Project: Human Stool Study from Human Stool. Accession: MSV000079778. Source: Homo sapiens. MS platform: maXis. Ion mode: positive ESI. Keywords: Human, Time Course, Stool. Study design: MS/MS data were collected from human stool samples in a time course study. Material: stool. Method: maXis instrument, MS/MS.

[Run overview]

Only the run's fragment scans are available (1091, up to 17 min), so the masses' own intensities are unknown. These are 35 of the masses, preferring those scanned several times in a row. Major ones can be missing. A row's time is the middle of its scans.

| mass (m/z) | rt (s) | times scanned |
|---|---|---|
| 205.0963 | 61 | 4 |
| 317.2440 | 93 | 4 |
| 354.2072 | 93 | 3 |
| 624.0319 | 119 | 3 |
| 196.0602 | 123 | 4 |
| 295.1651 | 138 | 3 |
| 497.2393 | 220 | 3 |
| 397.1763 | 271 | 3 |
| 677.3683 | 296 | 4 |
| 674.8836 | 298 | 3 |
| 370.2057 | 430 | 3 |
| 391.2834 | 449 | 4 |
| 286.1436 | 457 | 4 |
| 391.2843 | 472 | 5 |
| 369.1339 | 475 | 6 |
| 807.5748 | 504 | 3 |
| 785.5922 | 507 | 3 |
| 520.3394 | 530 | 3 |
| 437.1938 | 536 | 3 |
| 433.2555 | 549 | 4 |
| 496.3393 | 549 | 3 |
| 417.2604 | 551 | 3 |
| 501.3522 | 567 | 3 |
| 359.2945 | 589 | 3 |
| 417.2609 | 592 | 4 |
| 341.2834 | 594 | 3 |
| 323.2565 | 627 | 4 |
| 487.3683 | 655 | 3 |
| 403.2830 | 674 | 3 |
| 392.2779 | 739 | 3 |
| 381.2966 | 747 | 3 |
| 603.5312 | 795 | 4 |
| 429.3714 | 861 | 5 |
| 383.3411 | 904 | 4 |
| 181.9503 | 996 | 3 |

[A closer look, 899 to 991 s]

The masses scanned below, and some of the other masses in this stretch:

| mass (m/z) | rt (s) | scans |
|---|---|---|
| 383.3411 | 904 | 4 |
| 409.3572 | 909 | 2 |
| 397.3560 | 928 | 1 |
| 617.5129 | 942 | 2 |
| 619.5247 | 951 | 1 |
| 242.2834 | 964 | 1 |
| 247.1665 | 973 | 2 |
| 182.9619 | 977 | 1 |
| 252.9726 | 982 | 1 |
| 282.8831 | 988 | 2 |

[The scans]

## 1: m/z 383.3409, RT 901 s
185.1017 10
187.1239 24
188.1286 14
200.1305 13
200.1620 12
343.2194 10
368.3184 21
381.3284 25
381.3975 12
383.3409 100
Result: Ion formula probably C26H43N2+. This scan alone may not settle the call.

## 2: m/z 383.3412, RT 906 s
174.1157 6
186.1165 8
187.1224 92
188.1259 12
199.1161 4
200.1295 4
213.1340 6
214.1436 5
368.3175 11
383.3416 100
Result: Ion formula probably C26H43N2+. This scan alone may not settle the call. (p = 0.70).
Peak assignments:
  187.1224: C12H15N2+ loss of C14H28
  383.3416: precursor

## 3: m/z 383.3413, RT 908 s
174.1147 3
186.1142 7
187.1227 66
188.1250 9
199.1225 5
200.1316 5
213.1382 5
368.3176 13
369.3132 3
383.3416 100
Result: Ion formula probably C26H43N2+. (p = 0.82).
Peak assignments:
  187.1227: C12H15N2+ loss of C14H28
  199.1225: C13H15N2+ loss of C13H28
  213.1382: C14H17N2+ loss of C12H26
  383.3416: precursor

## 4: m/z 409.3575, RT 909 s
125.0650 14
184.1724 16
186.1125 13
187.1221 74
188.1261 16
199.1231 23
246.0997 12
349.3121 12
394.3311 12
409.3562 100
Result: Ranked ion formulas (unconfirmed): C28H45N2+, score 0.15.

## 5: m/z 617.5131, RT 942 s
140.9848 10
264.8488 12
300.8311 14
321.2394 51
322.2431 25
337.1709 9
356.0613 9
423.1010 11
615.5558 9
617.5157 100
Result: The ion is C37H70NaO5+. This scan alone may not settle the call.

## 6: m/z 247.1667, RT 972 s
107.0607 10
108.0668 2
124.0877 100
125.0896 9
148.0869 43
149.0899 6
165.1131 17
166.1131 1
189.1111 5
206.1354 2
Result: Ion formula probably C12H19N6+. (p = 0.74).
Peak assignments:
  107.0607: C6H7N2+ loss of C6H12N4
  124.0877: C6H10N3+ loss of C6H9N3
  148.0869: C8H10N3+ loss of C4H9N3
  165.1131: C8H13N4+ loss of C4H6N2

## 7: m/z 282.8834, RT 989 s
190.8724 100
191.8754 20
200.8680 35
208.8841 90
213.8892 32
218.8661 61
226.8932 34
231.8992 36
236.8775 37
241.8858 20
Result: Reads as inorganic or metal-containing ion. (p = 0.80)

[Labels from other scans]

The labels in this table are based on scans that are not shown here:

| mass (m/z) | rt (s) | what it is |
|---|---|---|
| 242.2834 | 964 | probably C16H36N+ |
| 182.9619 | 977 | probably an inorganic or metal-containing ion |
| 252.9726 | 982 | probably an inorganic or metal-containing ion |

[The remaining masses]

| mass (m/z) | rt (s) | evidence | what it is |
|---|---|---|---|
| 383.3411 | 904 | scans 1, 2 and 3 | tentatively C26H43N2+ |
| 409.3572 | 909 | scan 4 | not assigned |
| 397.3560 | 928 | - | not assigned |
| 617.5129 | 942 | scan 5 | probably C37H70NaO5+ |
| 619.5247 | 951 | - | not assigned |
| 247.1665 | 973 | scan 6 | tentatively C12H19N6+ |
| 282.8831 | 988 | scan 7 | probably an inorganic or metal-containing ion |